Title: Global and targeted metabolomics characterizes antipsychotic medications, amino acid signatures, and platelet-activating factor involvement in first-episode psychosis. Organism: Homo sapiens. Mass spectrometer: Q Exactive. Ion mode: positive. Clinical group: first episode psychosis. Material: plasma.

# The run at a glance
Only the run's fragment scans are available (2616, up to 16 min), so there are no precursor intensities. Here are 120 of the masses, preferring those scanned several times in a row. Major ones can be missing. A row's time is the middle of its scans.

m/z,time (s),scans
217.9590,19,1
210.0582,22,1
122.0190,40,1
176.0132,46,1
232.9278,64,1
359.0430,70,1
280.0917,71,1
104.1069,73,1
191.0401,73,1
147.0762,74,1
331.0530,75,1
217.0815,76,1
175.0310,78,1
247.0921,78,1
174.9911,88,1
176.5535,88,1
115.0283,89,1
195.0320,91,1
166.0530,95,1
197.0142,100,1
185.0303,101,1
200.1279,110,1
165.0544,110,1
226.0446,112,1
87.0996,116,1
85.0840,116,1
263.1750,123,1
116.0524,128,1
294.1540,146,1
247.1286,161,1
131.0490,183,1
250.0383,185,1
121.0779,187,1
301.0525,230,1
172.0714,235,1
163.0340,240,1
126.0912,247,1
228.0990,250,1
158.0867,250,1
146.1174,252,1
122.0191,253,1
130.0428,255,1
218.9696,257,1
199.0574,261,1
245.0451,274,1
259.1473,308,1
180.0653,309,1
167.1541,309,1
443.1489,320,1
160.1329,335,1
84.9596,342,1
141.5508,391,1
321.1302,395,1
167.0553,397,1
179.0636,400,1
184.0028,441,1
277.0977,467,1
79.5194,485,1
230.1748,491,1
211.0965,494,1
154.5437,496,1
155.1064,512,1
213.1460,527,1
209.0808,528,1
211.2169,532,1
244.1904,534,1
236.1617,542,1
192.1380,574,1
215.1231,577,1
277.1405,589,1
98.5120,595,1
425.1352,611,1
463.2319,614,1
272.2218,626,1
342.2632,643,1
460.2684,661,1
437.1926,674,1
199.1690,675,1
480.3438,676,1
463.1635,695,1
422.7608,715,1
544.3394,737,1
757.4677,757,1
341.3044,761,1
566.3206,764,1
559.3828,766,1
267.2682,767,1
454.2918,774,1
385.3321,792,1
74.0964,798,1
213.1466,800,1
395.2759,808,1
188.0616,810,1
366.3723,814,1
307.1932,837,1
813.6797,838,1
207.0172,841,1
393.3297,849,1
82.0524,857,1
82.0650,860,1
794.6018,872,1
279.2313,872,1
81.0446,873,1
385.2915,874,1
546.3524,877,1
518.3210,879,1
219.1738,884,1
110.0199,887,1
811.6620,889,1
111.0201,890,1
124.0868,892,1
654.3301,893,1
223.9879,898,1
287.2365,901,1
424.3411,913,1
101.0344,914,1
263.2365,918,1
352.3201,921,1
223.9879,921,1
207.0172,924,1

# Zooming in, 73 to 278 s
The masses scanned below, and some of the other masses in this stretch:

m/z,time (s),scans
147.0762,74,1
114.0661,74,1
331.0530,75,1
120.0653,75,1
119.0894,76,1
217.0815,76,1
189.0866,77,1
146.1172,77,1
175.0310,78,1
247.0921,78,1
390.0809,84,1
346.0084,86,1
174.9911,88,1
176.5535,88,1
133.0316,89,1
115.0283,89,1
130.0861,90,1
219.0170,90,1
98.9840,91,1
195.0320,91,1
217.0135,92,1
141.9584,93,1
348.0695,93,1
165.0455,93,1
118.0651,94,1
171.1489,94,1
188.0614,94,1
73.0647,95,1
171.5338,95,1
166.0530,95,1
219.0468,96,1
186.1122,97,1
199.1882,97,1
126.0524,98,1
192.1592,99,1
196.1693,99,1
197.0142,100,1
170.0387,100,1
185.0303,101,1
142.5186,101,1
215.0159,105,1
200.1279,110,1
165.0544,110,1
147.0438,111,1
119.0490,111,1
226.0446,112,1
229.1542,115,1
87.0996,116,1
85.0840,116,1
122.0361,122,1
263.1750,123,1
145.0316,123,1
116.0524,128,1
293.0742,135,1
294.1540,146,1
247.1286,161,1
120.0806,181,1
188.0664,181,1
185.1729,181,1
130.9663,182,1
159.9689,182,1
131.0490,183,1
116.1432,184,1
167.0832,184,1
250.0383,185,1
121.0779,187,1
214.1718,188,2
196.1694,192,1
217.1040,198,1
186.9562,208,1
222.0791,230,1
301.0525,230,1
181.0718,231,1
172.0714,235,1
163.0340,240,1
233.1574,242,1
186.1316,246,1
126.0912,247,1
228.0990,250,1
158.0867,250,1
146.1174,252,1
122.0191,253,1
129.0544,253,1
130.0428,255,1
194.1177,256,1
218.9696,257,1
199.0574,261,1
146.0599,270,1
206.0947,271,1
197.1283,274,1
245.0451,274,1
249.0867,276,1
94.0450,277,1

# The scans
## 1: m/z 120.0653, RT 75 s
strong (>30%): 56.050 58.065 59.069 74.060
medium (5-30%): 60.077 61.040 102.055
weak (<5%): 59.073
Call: C4H10NO3+; most likely C4H9NO3 as [M+H]+. No structure assigned.
Peak formulas, by exact mass:
- m/z 102.055 C4H8NO2+ (H2O lost)
- m/z 74.060 C3H8NO+ (CH2O2 lost)
- m/z 58.065 C3H8N+ (CH2O3 lost)
- m/z 56.050 C3H6N+ (CH2O2 + H2O lost)
Candidates for C4H9NO3 [M+H]+, with the chance of each:
- threonine, CC(O)C(N)C(=O)O, p=15%
- none of these, p=85%

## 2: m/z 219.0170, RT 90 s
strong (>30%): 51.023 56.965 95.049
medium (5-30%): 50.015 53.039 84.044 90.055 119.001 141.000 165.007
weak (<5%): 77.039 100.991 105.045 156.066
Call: Mass differences fit C6H10O5 to 56.965. By mass alone: 84.044 C4H6NO+, 53.039 C4H5+, 51.023 C4H3+. Often a marker: 84.044 (glutamate or glutamine fragment); isomers are possible. No formula scored well. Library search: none.

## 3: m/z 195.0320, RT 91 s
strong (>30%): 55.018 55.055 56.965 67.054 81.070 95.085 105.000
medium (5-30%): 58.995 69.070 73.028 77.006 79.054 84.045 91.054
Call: Best ion formula, uncertain: C6H11O5S+.
Peak formulas, by exact mass:
- m/z 105.000 C3H5O2S+ (C3H6O3 lost)
- m/z 81.070 C6H9+
- m/z 79.054 C6H7+
- m/z 77.006 C2H5OS+
- m/z 73.028 C3H5O2+
- m/z 69.070 C5H9+
- m/z 67.054 C5H7+
- m/z 58.995 C2H3S+
- m/z 55.055 C4H7+
- m/z 55.018 C3H3O+
Candidates for C6H10O5S [M+H]+, with the chance of each:
- 3-(2-carboxyethylsulfinyl)propanoic acid, O=C(O)CCS(=O)CCC(=O)O, p=46%
- none of these, p=54%

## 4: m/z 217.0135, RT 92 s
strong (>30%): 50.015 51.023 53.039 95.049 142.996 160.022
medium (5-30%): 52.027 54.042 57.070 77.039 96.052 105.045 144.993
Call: No formula scored well. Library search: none.

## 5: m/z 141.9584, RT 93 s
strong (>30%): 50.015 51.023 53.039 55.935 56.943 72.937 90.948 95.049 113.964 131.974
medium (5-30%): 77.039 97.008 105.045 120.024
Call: Likely iron adduct ion: FeC3H4NO2+.

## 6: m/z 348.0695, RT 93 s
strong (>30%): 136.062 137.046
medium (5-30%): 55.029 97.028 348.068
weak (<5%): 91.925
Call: [M+H]+ of C10H14N5O7P, probably adenosine 5'-monophosphate, Nc1ncnc2c1ncn2C1OC(COP(=O)(O)O)C(O)C1O. Class: Purine nucleotides.
Peak formulas, by exact mass:
- m/z 348.068 C10H15N5O7P+ (precursor)
- m/z 137.046 C5H5N4O+
- m/z 136.062 C5H6N5+ protonated adenine
- m/z 97.028 C5H5O2+
- m/z 55.029 C2H3N2+
Candidates for C10H14N5O7P [M+H]+, with the chance of each:
- adenosine 5'-monophosphate, Nc1ncnc2c1ncn2C1OC(COP(=O)(O)O)C(O)C1O, p=80%
- 3'-AMP, Nc1ncnc2c1ncn2C1OC(CO)C(OP(=O)(O)O)C1O, p=3%
- none of these, p=17%

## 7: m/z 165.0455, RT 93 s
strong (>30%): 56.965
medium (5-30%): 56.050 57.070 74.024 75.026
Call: By mass alone: 74.024 C2H4NO2+. No formula scored well. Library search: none.

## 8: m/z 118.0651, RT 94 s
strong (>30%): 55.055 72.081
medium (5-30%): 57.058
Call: The ion is C8H8N+. Much of the strong signal is not assigned to this ion.

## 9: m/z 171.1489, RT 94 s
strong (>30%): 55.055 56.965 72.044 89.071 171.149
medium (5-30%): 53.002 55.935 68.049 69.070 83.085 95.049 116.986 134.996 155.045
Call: C9H19N2O+; most likely C9H18N2O as [M+H]+. No structure assigned.
Peak formulas, by exact mass:
- m/z 171.149 C9H19N2O+ (precursor)
- m/z 89.071 C3H9N2O+ (C6H10 lost)
- m/z 83.085 C6H11+ (C3H8N2O lost)
- m/z 72.044 C3H6NO+ (C6H13N lost)
- m/z 69.070 C5H9+
- m/z 68.049 C4H6N+
- m/z 55.055 C4H7+
- m/z 53.002 C3HO+
Candidates for C9H18N2O [M+H]+, with the chance of each:
- 3-Cyclohexyl-1,1-dimethylurea, CN(C)C(=O)NC1CCCCC1, p=29%
- N,N,4,4,6-pentamethyl-5,6-dihydro-1,3-oxazin-2-amine, CC1CC(C)(C)N=C(N(C)C)O1, p=3%
- none of these, p=68%

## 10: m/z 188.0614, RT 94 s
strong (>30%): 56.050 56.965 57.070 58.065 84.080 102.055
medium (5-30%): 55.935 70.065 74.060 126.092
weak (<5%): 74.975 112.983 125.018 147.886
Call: By mass alone: 126.092 C7H12NO+. No formula scored well. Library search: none.

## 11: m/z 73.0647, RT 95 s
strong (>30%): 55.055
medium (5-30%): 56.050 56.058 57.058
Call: C4H9O+; most likely C4H8O as [M+H]+. No structure assigned. Class: Organooxygen compounds.
Peak formulas, by exact mass:
- m/z 55.055 C4H7+ (H2O lost)
Candidates for C4H8O [M+H]+, with the chance of each:
- 2-methylpropanal, CC(C)C=O, p=34%
- Butanone, CCC(C)=O, p=11%
- none of these, p=55%

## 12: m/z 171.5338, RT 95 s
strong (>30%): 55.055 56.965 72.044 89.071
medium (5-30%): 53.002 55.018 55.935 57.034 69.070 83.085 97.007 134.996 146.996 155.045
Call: No formula scored well. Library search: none.

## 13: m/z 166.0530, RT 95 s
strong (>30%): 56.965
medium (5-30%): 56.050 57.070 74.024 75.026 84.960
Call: The ion is C5H12NO3S+. Much of the strong signal is not assigned to this ion.

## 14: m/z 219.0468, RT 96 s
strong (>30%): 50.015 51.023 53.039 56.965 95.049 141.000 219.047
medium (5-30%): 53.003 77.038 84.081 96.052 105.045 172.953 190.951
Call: Mass differences fit C6H6 to 141.000. By mass alone: 77.038 C6H5+, 53.039 C4H5+, 51.023 C4H3+. No formula scored well. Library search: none.

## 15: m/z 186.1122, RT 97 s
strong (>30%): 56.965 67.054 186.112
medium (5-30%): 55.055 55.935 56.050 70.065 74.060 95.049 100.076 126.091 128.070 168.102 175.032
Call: C9H16NO3+; most likely C9H15NO3 as [M+H]+. No structure assigned. A better scan would help confirm this.
Peak formulas, by exact mass:
- m/z 186.112 C9H16NO3+ (precursor)
- m/z 168.102 C9H14NO2+ (H2O lost)
- m/z 128.070 C6H10NO2+ (C3H6O lost)
- m/z 126.091 C7H12NO+ (C2H4O2 lost)
- m/z 100.076 C5H10NO+ (C4H6O2 lost)
- m/z 95.049 C6H7O+ (C3H9NO2 lost)
- m/z 74.060 C3H8NO+
- m/z 70.065 C4H8N+
- m/z 67.054 C5H7+
- m/z 56.050 C3H6N+
- m/z 55.055 C4H7+

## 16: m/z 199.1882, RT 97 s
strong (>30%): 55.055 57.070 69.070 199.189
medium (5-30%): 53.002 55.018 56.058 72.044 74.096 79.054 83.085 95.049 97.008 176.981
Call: By mass alone: 74.096 C4H12N+. No formula scored well. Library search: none.

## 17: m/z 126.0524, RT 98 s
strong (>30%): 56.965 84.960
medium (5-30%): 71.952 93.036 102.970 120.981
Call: Likely inorganic or metal-containing ion.

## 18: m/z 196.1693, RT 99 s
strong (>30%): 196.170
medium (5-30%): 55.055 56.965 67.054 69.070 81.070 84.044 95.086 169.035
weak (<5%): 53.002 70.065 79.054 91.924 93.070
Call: C12H22NO+; most likely C12H21NO as [M+H]+. No structure assigned.
Peak formulas, by exact mass:
- m/z 196.170 C12H22NO+ (precursor)
- m/z 95.086 C7H11+
- m/z 93.070 C7H9+
- m/z 84.044 C4H6NO+
- m/z 81.070 C6H9+
- m/z 79.054 C6H7+
- m/z 70.065 C4H8N+
- m/z 69.070 C5H9+
- m/z 67.054 C5H7+
- m/z 55.055 C4H7+
- m/z 53.002 C3HO+

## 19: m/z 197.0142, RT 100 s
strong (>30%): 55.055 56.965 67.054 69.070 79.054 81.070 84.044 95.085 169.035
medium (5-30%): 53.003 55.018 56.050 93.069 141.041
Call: No formula scored well. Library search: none.

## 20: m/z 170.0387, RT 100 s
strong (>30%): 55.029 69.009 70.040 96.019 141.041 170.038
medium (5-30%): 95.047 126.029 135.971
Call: [M+H]+ of C5H4N4O3, probably Uric acid, O=c1[nH]c(=O)c2[nH]c(O)nc2[nH]1. Class: Imidazopyrimidines. The selected precursor is its M+1 isotope peak.

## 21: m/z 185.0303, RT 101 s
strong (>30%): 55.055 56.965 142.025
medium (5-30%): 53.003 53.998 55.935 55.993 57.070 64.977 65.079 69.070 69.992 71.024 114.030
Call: C5H5N4O4+; most likely C5H4N4O4 as [M+H]+. No structure assigned.

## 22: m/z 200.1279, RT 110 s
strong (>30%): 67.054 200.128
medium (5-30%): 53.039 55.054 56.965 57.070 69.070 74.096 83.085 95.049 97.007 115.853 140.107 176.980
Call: The ion is C10H18NO3+.
Peak formulas, by exact mass:
- m/z 200.128 C10H18NO3+ (precursor)
- m/z 140.107 C8H14NO+ (C2H4O2 lost)
- m/z 95.049 C6H7O+
- m/z 83.085 C6H11+
- m/z 74.096 C4H12N+
- m/z 69.070 C5H9+
- m/z 67.054 C5H7+
- m/z 57.070 C4H9+
- m/z 55.054 C4H7+
- m/z 53.039 C4H5+

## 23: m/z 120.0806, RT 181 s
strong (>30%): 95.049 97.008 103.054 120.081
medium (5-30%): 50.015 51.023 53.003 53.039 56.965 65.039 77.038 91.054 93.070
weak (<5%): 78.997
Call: The ion is C8H10N+. Possibly formed in the source.
Peak formulas, by exact mass:
- m/z 120.081 C8H10N+ (precursor)
- m/z 103.054 C8H7+ (NH3 lost)
- m/z 93.070 C7H9+ (HCN lost)
- m/z 91.054 C7H7+ (CH3N lost)
- m/z 77.038 C6H5+ (C2H5N lost)
- m/z 65.039 C5H5+ (C3H5N lost)
- m/z 53.039 C4H5+ (C4H5N lost)
- m/z 51.023 C4H3+ (C4H7N lost)
- m/z 50.015 C4H2+•

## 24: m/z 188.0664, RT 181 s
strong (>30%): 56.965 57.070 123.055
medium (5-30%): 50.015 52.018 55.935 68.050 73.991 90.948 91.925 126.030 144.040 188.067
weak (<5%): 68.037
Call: Best ion formula, uncertain: C6H10N3O4+.

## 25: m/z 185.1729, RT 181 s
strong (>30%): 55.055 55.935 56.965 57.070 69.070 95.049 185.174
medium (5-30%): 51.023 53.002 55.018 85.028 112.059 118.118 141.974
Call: The ion is C11H22NO+. The selected precursor is its M+1 isotope peak.

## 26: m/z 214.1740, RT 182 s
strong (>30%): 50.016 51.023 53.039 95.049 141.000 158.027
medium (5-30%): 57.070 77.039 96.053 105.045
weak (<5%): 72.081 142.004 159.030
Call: No formula scored well. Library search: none.

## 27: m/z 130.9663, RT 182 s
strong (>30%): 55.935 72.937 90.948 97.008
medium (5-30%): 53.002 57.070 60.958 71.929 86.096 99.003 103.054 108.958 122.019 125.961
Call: Likely iron adduct ion: FeC2H5NO2+.

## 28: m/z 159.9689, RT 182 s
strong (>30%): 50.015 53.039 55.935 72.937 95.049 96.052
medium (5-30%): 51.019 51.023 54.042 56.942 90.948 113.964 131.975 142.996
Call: Likely iron adduct ion: FeC3H6NO3+.

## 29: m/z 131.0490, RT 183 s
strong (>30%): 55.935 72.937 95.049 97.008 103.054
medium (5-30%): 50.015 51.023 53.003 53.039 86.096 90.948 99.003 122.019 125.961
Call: Mass differences fit CO to 103.054, C6H6 to 53.003. By mass alone: 103.054 C8H7+, 53.039 C4H5+, 51.023 C4H3+. No formula scored well. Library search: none.

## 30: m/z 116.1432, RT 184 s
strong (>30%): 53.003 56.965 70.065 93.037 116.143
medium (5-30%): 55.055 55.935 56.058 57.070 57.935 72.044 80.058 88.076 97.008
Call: Mass differences fit C3H9N to 57.070. By mass alone: 57.070 C4H9+. No formula scored well. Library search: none.

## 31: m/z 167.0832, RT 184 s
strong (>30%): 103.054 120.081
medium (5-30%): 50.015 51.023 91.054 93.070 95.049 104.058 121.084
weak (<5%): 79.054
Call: By mass alone: 120.081 C8H10N+, 103.054 C8H7+, 95.049 C6H7O+, 93.070 C7H9+, 91.054 C7H7+, 51.023 C4H3+. Often a marker: 120.081 (phenylalanine immonium); isomers are possible. No formula scored well. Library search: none.

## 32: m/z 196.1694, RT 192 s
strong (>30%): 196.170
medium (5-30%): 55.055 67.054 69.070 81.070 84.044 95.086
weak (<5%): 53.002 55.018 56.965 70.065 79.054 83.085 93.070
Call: C12H22NO+; most likely C12H21NO as [M+H]+. No structure assigned.
Peak formulas, by exact mass:
- m/z 196.170 C12H22NO+ (precursor)
- m/z 95.086 C7H11+
- m/z 93.070 C7H9+
- m/z 84.044 C4H6NO+
- m/z 83.085 C6H11+
- m/z 81.070 C6H9+
- m/z 79.054 C6H7+
- m/z 70.065 C4H8N+
- m/z 69.070 C5H9+
- m/z 67.054 C5H7+
- m/z 55.055 C4H7+
- m/z 55.018 C3H3O+
- m/z 53.002 C3HO+
Candidates for C12H21NO [M+H]+, with the chance of each:
- 5-[(E)-oct-1-enyl]pyrrolidin-2-one, CCCCCCC=CC1CCC(=O)N1, p=16%
- none of these, p=84%

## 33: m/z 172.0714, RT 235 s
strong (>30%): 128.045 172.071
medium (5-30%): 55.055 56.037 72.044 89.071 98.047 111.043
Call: Formula C6H9N3O3, ion [M+H]+. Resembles Metronidazole (Cc1ncc([N+](=O)[O-])n1CCO) but not peak for peak; possibly an isomer.
Peak formulas, by exact mass:
- m/z 172.071 C6H10N3O3+ (precursor)
- m/z 128.045 C4H6N3O2+ (C2H4O lost)

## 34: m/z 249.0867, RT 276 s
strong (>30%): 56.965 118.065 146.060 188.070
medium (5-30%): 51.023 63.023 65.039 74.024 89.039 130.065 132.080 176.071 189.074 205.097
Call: C12H13N2O4+; most likely C12H12N2O4 as [M+H]+. No structure assigned.
Peak formulas, by exact mass:
- m/z 205.097 C11H13N2O2+ (CO2 lost)
- m/z 188.070 C11H10NO2+ (CH3NO2 lost)
- m/z 176.071 C10H10NO2+ (C2H3NO2 lost)
- m/z 146.060 C9H8NO+
- m/z 132.080 C9H10N+
- m/z 130.065 C9H8N+
- m/z 118.065 C8H8N+
- m/z 89.039 C7H5+
- m/z 74.024 C2H4NO2+
- m/z 65.039 C5H5+
- m/z 63.023 C5H3+
- m/z 51.023 C4H3+

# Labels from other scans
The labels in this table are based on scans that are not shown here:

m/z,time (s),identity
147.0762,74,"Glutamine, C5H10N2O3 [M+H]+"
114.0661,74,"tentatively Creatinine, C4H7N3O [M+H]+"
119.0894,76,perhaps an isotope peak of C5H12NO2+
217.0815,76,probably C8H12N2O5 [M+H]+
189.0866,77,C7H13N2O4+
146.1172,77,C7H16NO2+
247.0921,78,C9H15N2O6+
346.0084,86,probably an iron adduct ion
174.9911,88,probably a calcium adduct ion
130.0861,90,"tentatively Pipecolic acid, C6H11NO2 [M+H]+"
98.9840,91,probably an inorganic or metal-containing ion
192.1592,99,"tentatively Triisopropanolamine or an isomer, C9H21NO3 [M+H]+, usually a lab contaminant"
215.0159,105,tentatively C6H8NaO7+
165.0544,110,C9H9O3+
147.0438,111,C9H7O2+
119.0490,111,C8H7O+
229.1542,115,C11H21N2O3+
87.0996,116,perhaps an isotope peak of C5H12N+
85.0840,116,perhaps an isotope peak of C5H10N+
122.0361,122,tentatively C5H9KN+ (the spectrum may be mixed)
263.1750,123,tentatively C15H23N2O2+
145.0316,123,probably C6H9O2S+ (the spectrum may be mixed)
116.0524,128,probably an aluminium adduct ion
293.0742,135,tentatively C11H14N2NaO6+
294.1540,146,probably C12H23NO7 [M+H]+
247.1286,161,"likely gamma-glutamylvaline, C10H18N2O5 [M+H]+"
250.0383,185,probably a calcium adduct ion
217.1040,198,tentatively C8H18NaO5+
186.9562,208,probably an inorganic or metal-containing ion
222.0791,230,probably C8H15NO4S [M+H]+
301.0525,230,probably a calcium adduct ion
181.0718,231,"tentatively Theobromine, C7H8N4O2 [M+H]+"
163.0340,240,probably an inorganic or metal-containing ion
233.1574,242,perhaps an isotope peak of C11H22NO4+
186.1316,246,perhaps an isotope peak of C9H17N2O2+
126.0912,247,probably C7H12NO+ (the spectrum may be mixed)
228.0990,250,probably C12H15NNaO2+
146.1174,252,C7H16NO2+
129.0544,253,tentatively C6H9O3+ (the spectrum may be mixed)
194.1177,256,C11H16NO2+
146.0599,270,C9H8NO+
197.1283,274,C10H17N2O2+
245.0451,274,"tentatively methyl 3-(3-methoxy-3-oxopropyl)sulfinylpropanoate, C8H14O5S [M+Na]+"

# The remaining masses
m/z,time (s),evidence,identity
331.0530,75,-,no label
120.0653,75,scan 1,probably C4H9NO3 [M+H]+
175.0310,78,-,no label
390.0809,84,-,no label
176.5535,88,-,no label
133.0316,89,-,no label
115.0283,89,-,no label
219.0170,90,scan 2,no label
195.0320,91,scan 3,tentatively C6H11O5S+
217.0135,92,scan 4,no label
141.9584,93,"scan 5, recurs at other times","probably an iron adduct ion (perhaps background, or a peak's tail)"
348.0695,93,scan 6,"likely adenosine 5'-monophosphate, C10H14N5O7P [M+H]+"
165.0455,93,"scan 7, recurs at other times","no label (perhaps background, or a peak's tail)"
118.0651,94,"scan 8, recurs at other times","probably C8H8N+ (the spectrum may be mixed) (perhaps background, or a peak's tail)"
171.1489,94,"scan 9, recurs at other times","probably C9H18N2O [M+H]+ (perhaps background, or a peak's tail)"
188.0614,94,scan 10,no label
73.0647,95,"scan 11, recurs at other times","probably C4H8O [M+H]+ (perhaps background, or a peak's tail)"
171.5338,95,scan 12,no label
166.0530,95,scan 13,probably C5H12NO3S+ (the spectrum may be mixed)
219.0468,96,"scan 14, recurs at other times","no label (perhaps background, or a peak's tail)"
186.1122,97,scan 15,probably C9H15NO3 [M+H]+
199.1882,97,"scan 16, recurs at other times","no label (perhaps background, or a peak's tail)"
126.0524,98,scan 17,probably an inorganic or metal-containing ion
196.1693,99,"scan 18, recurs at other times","probably C12H21NO [M+H]+ (perhaps background, or a peak's tail)"
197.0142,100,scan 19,no label
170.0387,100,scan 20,perhaps an isotope peak of C5H5N4O3+
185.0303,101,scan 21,probably C5H4N4O4 [M+H]+
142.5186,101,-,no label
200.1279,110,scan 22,C10H18NO3+
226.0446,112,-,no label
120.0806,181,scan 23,C8H10N+
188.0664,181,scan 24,tentatively C6H10N3O4+
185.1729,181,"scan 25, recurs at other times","perhaps an isotope peak of C11H22NO+ (perhaps background, or a peak's tail)"
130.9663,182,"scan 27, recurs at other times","probably an iron adduct ion (perhaps background, or a peak's tail)"
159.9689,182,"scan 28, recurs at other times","probably an iron adduct ion (perhaps background, or a peak's tail)"
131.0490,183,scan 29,no label
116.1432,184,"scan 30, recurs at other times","no label (perhaps background, or a peak's tail)"
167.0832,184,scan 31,no label
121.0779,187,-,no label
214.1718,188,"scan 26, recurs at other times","no label (perhaps background, or a peak's tail)"
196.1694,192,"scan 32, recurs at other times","probably C12H21NO [M+H]+ (perhaps background, or a peak's tail)"
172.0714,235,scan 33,"tentatively Metronidazole or an isomer, C6H9N3O3 [M+H]+"
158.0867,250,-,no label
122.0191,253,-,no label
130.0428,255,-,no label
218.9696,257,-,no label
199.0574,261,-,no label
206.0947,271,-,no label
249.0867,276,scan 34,probably C12H12N2O4 [M+H]+
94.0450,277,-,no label